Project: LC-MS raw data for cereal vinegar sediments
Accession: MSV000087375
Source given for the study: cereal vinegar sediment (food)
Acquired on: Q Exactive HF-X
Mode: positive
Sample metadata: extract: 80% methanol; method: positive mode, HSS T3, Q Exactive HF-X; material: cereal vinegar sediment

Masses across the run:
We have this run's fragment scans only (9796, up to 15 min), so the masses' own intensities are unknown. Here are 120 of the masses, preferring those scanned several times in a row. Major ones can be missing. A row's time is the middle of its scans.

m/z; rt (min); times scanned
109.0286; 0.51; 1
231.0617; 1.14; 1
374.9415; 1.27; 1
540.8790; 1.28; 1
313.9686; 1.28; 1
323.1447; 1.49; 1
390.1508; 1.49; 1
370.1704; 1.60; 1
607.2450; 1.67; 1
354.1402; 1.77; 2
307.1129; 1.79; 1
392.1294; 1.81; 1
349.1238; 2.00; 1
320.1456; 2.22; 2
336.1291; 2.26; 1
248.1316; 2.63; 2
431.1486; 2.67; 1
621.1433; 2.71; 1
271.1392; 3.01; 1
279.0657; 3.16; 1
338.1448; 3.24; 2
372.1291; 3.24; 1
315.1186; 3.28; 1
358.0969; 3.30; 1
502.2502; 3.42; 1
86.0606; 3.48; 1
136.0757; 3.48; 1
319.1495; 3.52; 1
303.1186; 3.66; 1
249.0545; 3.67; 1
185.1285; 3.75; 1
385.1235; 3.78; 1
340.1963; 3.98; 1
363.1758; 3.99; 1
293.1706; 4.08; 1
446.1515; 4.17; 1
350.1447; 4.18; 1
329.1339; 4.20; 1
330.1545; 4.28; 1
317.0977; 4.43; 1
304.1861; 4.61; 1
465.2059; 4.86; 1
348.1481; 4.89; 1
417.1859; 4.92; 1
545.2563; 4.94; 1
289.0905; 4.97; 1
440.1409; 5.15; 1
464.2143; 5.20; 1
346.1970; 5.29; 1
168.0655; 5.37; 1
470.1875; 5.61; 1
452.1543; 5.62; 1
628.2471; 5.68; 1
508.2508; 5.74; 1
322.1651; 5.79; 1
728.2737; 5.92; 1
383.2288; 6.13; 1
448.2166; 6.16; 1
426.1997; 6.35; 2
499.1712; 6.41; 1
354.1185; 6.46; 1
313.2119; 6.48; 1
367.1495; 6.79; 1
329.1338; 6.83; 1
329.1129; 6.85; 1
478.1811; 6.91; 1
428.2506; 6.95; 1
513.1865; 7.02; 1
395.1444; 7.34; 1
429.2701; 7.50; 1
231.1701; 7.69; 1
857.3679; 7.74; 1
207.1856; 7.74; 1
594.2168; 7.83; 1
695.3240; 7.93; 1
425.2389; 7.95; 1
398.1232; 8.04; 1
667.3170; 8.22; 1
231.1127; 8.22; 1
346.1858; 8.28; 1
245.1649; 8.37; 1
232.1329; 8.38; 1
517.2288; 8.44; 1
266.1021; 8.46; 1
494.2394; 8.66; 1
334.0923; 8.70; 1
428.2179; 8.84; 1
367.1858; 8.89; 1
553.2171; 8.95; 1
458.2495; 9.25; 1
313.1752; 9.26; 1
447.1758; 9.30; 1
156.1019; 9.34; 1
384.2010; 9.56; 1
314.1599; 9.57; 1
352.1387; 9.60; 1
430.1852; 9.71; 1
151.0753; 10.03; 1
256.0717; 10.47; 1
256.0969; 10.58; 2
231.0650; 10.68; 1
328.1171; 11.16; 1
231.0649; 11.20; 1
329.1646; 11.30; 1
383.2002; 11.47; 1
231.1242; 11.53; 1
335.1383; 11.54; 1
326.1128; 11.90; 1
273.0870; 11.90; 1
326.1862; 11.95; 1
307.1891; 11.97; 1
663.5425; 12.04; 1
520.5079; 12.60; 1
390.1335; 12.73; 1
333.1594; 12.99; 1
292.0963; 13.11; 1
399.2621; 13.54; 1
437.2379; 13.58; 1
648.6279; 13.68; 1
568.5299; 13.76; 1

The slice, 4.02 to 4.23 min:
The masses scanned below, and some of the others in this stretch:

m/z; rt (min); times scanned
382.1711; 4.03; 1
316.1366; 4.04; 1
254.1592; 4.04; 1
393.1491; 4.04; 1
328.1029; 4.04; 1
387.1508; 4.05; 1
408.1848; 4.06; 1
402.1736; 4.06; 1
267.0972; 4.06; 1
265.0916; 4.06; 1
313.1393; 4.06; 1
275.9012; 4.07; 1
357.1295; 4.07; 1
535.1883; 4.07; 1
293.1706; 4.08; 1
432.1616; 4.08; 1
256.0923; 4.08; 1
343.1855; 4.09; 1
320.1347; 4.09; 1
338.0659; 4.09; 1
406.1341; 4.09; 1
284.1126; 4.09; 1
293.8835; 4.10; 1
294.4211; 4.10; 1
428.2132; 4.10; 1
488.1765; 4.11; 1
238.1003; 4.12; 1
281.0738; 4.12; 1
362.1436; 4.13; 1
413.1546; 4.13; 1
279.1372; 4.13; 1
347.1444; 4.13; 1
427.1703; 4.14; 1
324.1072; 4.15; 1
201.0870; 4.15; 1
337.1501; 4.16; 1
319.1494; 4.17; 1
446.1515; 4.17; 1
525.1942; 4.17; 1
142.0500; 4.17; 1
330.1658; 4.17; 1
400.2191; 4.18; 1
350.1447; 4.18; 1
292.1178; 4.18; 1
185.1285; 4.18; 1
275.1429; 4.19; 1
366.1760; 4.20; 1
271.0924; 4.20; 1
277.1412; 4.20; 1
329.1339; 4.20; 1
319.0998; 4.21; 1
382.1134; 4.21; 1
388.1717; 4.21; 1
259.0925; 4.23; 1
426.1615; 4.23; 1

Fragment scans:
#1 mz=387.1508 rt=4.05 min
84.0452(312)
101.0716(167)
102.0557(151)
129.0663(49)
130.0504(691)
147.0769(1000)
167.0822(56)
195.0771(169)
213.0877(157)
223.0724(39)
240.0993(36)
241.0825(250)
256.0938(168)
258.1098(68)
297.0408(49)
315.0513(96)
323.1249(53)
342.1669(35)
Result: Ion formula C15H23N4O8+; adduct and structure open.
Possible structures (probability):
  20% Glu-Glu-Gln, NC(=O)CCC(NC(=O)C(CCC(=O)O)NC(=O)C(N)CCC(=O)O)C(=O)O as [M+H-H2O]+
  9% NC(=O)CCC(NC(=O)C(CCC(=O)O)NC(=O)C1CCC(=O)N1)C(=O)O as [M+H]+ (in silico)
  71% not listed
Peak formulas, by exact mass:
  84.0452: C4H6NO+
  101.0716: C4H9N2O+
  102.0557: C4H8NO2+
  129.0663: C5H9N2O2+
  130.0504: C5H8NO3+
  147.0769: C5H11N2O3+
  167.0822: C8H11N2O2+
  195.0771: C9H11N2O3+
  213.0877: C9H13N2O4+
  241.0825: C10H13N2O5+
  256.0938: C10H14N3O5+
  258.1098: C10H16N3O5+

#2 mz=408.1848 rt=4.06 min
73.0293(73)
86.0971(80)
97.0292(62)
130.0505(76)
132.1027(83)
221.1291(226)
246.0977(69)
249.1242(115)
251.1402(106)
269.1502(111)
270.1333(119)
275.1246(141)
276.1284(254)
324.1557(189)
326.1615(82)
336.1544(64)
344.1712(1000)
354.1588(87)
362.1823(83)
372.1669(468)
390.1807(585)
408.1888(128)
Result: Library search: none. No confident formula. Mass differences fit CH2O2 + H2O to 344.1712. Fragments with one fitting formula: 132.1027 C6H14NO2+, 130.0505 C5H8NO3+, 97.0292 C5H5O2+, 86.0971 C5H12N+, 73.0293 C3H5O2+.

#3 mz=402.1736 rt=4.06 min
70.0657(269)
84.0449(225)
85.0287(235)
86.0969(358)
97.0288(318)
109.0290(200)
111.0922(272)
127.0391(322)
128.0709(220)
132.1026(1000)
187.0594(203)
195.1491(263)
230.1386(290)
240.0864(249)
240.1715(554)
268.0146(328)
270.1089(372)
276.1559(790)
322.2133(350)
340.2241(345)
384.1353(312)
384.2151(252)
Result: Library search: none. No confident formula. Fragments with one fitting formula: 132.1026 C6H14NO2+, 128.0709 C6H10NO2+, 111.0922 C6H11N2+, 109.0290 C6H5O2+, 97.0288 C5H5O2+, 86.0969 C5H12N+, 85.0287 C4H5O2+, 84.0449 C4H6NO+, 70.0657 C4H8N+. Commonly read as 86.0969 (leucine or isoleucine immonium), 84.0449 (glutamate or glutamine fragment), 70.0657 (proline immonium), though other structures fit.

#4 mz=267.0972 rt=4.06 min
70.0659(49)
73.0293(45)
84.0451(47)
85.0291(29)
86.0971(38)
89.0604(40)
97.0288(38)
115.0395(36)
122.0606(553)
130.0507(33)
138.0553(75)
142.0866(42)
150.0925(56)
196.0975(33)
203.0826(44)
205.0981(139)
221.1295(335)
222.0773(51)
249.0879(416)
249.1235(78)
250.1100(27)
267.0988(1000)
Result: Likely formula C12H14N2O5 ([M+H]+, ion C12H15N2O5+).
Peak formulas, by exact mass:
  70.0659: C4H8N+
  73.0293: C3H5O2+
  84.0451: C4H6NO+
  85.0291: C4H5O2+
  89.0604: C4H9O2+
  97.0288: C5H5O2+
  115.0395: C5H7O3+
  122.0606: C7H8NO+
  130.0507: C5H8NO3+
  138.0553: C7H8NO2+
  142.0866: C7H12NO2+
  150.0925: C9H12NO+
  196.0975: C10H14NO3+
  203.0826: C11H11N2O2+
  205.0981: C11H13N2O2+
  222.0773: C11H12NO4+
  249.0879: C12H13N2O4+
  267.0988: C12H15N2O5+ precursor

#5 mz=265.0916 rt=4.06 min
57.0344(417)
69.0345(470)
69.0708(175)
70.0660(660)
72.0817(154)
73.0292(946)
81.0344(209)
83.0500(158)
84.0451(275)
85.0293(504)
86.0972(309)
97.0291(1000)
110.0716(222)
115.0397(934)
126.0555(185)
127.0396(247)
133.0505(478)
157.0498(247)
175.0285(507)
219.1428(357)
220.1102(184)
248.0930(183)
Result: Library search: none. No confident formula. Mass differences fit C5H8O4 to 133.0505, C6H12O6 to 85.0293. Fragments with one fitting formula: 133.0505 C5H9O4+, 127.0396 C6H7O3+, 126.0555 C6H8NO2+, 115.0397 C5H7O3+, 110.0716 C5H8N3+, 97.0291 C5H5O2+, 86.0972 C5H12N+, 85.0293 C4H5O2+, 84.0451 C4H6NO+, 83.0500 C5H7O+, 81.0344 C5H5O+, 73.0292 C3H5O2+, 72.0817 C4H10N+, 70.0660 C4H8N+, 69.0708 C5H9+, 57.0344 C3H5O+. Commonly read as 110.0716 (histidine immonium), 86.0972 (leucine or isoleucine immonium), 84.0451 (glutamate or glutamine fragment), though other structures fit.

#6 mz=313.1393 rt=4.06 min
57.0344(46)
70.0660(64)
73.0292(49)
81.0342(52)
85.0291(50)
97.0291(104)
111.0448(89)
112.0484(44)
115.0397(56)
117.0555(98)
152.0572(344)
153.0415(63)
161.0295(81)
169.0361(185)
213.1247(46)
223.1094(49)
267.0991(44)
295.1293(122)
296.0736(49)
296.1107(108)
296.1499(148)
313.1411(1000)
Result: Ion formula probably C14H21N2O6+. This ion alone may not settle the call.

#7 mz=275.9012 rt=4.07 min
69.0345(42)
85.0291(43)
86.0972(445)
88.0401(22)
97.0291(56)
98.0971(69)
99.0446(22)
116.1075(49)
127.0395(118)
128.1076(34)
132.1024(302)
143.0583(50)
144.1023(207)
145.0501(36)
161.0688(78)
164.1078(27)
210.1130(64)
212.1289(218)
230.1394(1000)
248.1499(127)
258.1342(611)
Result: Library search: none. No confident formula.

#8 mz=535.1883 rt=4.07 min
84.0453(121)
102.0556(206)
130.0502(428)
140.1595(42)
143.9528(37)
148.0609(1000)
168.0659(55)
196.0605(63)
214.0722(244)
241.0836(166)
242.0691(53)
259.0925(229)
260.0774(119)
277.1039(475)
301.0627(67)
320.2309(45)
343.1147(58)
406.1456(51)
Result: Likely formula C20H30N4O13 ([M+H]+, ion C20H31N4O13+). Class: Carboxylic acids and derivatives.
Possible structures for C20H30N4O13 [M+H]+ (probability):
  15% NC(CCC(=O)NC(CCC(=O)NC(CCC(=O)NC(CCC(=O)O)C(=O)O)C(=O)O)C(=O)O)C(=O)O (in silico)
  14% NC(CCC(=O)NC(CCC(=O)NC(CCC(=O)O)C(=O)NC(CCC(=O)O)C(=O)O)C(=O)O)C(=O)O
  10% NC(CCC(=O)NC(CCC(=O)O)C(=O)NC(CCC(=O)NC(CCC(=O)O)C(=O)O)C(=O)O)C(=O)O
  61% not listed
Peak formulas, by exact mass:
  84.0453: C4H6NO+
  102.0556: C4H8NO2+
  130.0502: C5H8NO3+
  148.0609: C5H10NO4+
  168.0659: C8H10NO3+
  196.0605: C9H10NO4+
  214.0722: C9H12NO5+
  241.0836: C10H13N2O5+
  260.0774: C10H14NO7+
  277.1039: C10H17N2O7+
  343.1147: C14H19N2O8+

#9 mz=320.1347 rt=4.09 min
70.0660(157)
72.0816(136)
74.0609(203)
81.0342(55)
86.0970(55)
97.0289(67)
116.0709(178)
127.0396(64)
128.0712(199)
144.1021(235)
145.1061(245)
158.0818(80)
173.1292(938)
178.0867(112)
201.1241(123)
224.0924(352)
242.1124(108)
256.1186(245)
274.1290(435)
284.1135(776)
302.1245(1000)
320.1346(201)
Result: Likely formula C13H21NO8 ([M+H]+, ion C13H22NO8+). Class: Carboxylic acids and derivatives.
Peak formulas, by exact mass:
  70.0660: C4H8N+
  72.0816: C4H10N+
  74.0609: C3H8NO+
  81.0342: C5H5O+
  86.0970: C5H12N+
  97.0289: C5H5O2+
  116.0709: C5H10NO2+
  127.0396: C6H7O3+
  128.0712: C6H10NO2+
  144.1021: C7H14NO2+
  158.0818: C7H12NO3+
  178.0867: C10H12NO2+
  224.0924: C11H14NO4+
  256.1186: C12H18NO5+
  274.1290: C12H20NO6+
  284.1135: C13H18NO6+
  302.1245: C13H20NO7+
  320.1346: C13H22NO8+ precursor

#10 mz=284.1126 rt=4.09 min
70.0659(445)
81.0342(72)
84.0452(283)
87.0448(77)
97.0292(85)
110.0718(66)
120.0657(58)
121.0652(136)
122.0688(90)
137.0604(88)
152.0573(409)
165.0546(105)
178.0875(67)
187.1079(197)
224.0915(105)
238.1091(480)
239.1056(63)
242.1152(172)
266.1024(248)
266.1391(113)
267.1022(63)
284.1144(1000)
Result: Likely formula C13H17NO6 ([M+H]+, ion C13H18NO6+). Class: Carboxylic acids and derivatives.
Possible structures for C13H17NO6 [M+H]+ (probability):
  11% CC(O)C(NC(Cc1ccc(O)cc1)C(=O)O)C(=O)O
  89% not listed
Peak formulas, by exact mass:
  70.0659: C4H8N+
  81.0342: C5H5O+
  84.0452: C4H6NO+
  87.0448: C4H7O2+
  97.0292: C5H5O2+
  120.0657: C4H10NO3+
  121.0652: C8H9O+
  137.0604: C8H9O2+
  165.0546: C9H9O3+
  178.0875: C10H12NO2+
  238.1091: C12H16NO4+
  242.1152: C12H18O5+•
  266.1024: C13H16NO5+
  284.1144: C13H18NO6+ precursor

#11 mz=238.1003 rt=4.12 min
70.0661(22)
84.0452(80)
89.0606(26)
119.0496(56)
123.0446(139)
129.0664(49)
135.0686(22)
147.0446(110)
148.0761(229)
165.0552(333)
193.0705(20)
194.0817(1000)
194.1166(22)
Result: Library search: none. No confident formula. Fragments with one fitting formula: 84.0452 C4H6NO+.

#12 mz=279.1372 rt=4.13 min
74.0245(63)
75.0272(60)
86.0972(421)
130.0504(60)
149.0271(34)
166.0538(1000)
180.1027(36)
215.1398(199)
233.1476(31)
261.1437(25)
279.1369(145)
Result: Likely formula C11H22N2O4S ([M+H]+, ion C11H23N2O4S+). Class: Carboxylic acids and derivatives.
Possible structures for C11H22N2O4S [M+H]+ (probability):
  39% Ile-Met(O), CCC(C)C(N)C(=O)NC(CC[S+](C)[O-])C(=O)O
  18% CC(C)CC(N)C(=O)NC(CCS(C)=O)C(=O)O
  43% not listed
Peak formulas, by exact mass:
  74.0245: C2H4NO2+
  75.0272: C3H7S+
  86.0972: C5H12N+
  130.0504: C5H8NO3+
  166.0538: C5H12NO3S+
  215.1398: C10H19N2O3+
  279.1369: C11H23N2O4S+ precursor

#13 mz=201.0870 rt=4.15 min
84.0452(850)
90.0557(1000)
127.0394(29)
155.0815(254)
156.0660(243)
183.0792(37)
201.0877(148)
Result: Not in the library, but it fragments like Pyroglutamylglycine (O=C(O)CNC(=O)C1CCC(=O)N1) offset by +14.0157 = +CH2. Ion C8H13N2O4+, neutral C8H12N2O4. The link is tentative.
Peak formulas, by exact mass:
  84.0452: C4H6NO+
  90.0557: C3H8NO2+
  155.0815: C7H11N2O2+
  156.0660: C7H10NO3+
  201.0877: C8H13N2O4+ precursor

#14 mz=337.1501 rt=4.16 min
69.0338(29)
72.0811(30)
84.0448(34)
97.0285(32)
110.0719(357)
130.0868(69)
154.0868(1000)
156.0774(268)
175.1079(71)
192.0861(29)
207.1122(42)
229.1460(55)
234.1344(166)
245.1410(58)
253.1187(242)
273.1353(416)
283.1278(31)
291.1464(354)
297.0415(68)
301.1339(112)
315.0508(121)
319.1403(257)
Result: C15H21N4O5+ fits the precursor's mass; [M+H]+ of C15H20N4O5. Structure not assigned.
Peak formulas, by exact mass:
  110.0719: C5H8N3+
  130.0868: C6H12NO2+
  154.0868: C8H12NO2+
  156.0774: C6H10N3O2+
  175.1079: C7H15N2O3+
  229.1460: C13H17N4+
  245.1410: C13H17N4O+
  253.1187: C12H17N2O4+
  273.1353: C14H17N4O2+
  291.1464: C14H19N4O3+
  319.1403: C15H19N4O4+

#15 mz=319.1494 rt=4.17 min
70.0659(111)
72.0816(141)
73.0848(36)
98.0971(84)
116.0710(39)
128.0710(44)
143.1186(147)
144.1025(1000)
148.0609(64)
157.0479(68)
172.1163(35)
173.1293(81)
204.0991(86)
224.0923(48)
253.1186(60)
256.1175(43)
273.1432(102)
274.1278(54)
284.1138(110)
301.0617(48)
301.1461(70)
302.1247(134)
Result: Likely formula C13H22N2O7 ([M+H]+, ion C13H23N2O7+). Class: Carboxylic acids and derivatives.
Peak formulas, by exact mass:
  70.0659: C4H8N+
  72.0816: C4H10N+
  98.0971: C6H12N+
  128.0710: C6H10NO2+
  143.1186: C7H15N2O+
  144.1025: C7H14NO2+
  148.0609: C5H10NO4+
  173.1293: C8H17N2O2+
  224.0923: C11H14NO4+
  253.1186: C12H17N2O4+
  284.1138: C13H18NO6+
  302.1247: C13H20NO7+

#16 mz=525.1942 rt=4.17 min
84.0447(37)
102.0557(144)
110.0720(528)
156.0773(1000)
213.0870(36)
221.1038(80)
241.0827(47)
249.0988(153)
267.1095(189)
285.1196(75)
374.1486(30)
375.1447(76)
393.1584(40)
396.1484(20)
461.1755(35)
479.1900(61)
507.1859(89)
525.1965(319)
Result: Ion formula C21H29N6O10+; adduct and structure open. Class: Polypeptides.
Peak formulas, by exact mass:
  102.0557: C4H8NO2+
  110.0720: C5H8N3+
  156.0773: C6H10N3O2+
  241.0827: C10H13N2O5+
  479.1900: C20H27N6O8+
  507.1859: C21H27N6O9+
  525.1965: C21H29N6O10+ precursor

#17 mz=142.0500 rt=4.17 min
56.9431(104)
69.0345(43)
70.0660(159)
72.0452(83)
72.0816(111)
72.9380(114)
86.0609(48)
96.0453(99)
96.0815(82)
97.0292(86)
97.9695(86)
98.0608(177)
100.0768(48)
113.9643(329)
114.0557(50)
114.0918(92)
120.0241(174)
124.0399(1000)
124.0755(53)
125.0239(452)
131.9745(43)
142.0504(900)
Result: Ion formula C6H8NO3+; adduct and structure open.
Peak formulas, by exact mass:
  69.0345: C4H5O+
  70.0660: C4H8N+
  72.0452: C3H6NO+
  86.0609: C4H8NO+
  96.0453: C5H6NO+
  97.0292: C5H5O2+
  98.0608: C5H8NO+
  114.0557: C5H8NO2+
  124.0399: C6H6NO2+
  125.0239: C6H5O3+
  142.0504: C6H8NO3+ precursor

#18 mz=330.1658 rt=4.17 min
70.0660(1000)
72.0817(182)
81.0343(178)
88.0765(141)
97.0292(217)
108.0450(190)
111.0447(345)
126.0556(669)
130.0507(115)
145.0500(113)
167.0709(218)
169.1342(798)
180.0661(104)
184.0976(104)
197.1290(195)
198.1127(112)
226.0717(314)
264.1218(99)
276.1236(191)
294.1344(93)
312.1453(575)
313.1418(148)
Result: Ion C14H24N3O6+; neutral C14H23N3O6, RDBE 5; structure open.
Peak formulas, by exact mass:
  70.0660: C4H8N+
  72.0817: C4H10N+
  81.0343: C5H5O+
  88.0765: C4H10NO+
  97.0292: C5H5O2+
  108.0450: C6H6NO+
  111.0447: C6H7O2+
  126.0556: C6H8NO2+
  130.0507: C5H8NO3+
  145.0500: C6H9O4+
  167.0709: C9H11O3+
  169.1342: C9H17N2O+
  180.0661: C9H10NO3+
  184.0976: C9H14NO3+
  197.1290: C10H17N2O2+
  198.1127: C10H16NO3+
  226.0717: C10H12NO5+
  313.1418: C14H21N2O6+

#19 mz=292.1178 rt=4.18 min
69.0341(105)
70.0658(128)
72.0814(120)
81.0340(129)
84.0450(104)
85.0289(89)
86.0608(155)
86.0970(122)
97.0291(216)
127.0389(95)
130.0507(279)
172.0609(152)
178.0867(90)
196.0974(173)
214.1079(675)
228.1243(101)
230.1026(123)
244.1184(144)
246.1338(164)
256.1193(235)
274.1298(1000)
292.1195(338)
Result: Ion formula probably C15H18NO5+.

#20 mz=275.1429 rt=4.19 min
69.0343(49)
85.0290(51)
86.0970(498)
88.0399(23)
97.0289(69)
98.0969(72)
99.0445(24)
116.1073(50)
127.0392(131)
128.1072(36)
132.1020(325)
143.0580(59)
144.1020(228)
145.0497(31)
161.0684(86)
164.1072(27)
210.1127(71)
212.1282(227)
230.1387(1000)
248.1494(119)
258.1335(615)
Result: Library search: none. No confident formula. Fragments with one fitting formula: 127.0392 C6H7O3+, 98.0969 C6H12N+, 97.0289 C5H5O2+, 86.0970 C5H12N+, 85.0290 C4H5O2+. Commonly read as 86.0970 (leucine or isoleucine immonium), though other structures fit.

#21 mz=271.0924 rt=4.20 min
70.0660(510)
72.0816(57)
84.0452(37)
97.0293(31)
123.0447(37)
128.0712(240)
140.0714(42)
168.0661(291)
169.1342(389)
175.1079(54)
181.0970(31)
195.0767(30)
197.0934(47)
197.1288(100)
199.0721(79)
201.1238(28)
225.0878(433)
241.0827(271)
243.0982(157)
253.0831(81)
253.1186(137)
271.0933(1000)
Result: Ion formula C11H15N2O6+; adduct and structure open. Class: Carboxylic acids and derivatives.
Peak formulas, by exact mass:
  70.0660: C4H8N+
  72.0816: C4H10N+
  84.0452: C4H6NO+
  97.0293: C5H5O2+
  123.0447: C7H7O2+
  128.0712: C6H10NO2+
  140.0714: C7H10NO2+
  168.0661: C8H10NO3+
  181.0970: C9H13N2O2+
  195.0767: C9H11N2O3+
  197.0934: C9H13N2O3+
  199.0721: C8H11N2O4+
  225.0878: C10H13N2O4+
  241.0827: C10H13N2O5+
  243.0982: C10H15N2O5+
  253.0831: C11H13N2O5+
  271.0933: C11H15N2O6+ precursor

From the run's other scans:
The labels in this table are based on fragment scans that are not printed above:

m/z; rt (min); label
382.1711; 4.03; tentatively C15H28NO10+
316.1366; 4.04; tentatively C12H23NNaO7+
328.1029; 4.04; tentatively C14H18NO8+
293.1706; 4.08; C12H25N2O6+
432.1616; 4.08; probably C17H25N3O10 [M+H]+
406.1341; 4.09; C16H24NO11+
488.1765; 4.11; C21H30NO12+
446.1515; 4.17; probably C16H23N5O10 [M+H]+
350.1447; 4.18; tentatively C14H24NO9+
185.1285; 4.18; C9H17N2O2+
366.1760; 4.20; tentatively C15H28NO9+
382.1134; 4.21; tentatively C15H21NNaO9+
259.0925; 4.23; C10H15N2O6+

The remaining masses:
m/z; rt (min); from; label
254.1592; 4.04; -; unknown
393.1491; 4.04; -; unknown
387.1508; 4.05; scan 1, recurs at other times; C15H23N4O8+ (perhaps background, or a peak's tail)
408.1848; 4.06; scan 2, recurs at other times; unknown (perhaps background, or a peak's tail)
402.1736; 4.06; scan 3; unknown
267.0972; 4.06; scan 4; probably C12H14N2O5 [M+H]+
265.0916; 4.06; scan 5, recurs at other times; unknown (perhaps background, or a peak's tail)
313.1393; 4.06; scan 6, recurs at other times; tentatively C14H21N2O6+ (perhaps background, or a peak's tail)
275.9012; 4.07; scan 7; unknown
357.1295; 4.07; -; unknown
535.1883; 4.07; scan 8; probably C20H30N4O13 [M+H]+
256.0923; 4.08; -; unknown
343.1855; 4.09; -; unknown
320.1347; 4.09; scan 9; probably C13H21NO8 [M+H]+
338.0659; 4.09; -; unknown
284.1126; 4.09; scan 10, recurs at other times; probably C13H17NO6 [M+H]+ (perhaps background, or a peak's tail)
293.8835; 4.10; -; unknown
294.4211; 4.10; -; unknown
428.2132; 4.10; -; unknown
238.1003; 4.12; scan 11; unknown
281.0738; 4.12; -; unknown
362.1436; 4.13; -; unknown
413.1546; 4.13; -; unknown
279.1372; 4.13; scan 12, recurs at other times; probably C11H22N2O4S [M+H]+ (perhaps background, or a peak's tail)
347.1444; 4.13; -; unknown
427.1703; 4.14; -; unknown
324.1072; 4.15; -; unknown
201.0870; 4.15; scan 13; C8H13N2O4+
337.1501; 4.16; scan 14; probably C15H20N4O5 [M+H]+
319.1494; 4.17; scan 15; probably C13H22N2O7 [M+H]+
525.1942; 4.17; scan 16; C21H29N6O10+
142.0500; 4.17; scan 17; C6H8NO3+
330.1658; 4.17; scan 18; C14H24N3O6+
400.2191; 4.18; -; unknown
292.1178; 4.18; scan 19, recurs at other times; tentatively C15H18NO5+ (perhaps background, or a peak's tail)
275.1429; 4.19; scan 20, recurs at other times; unknown (perhaps background, or a peak's tail)
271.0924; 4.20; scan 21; C11H15N2O6+
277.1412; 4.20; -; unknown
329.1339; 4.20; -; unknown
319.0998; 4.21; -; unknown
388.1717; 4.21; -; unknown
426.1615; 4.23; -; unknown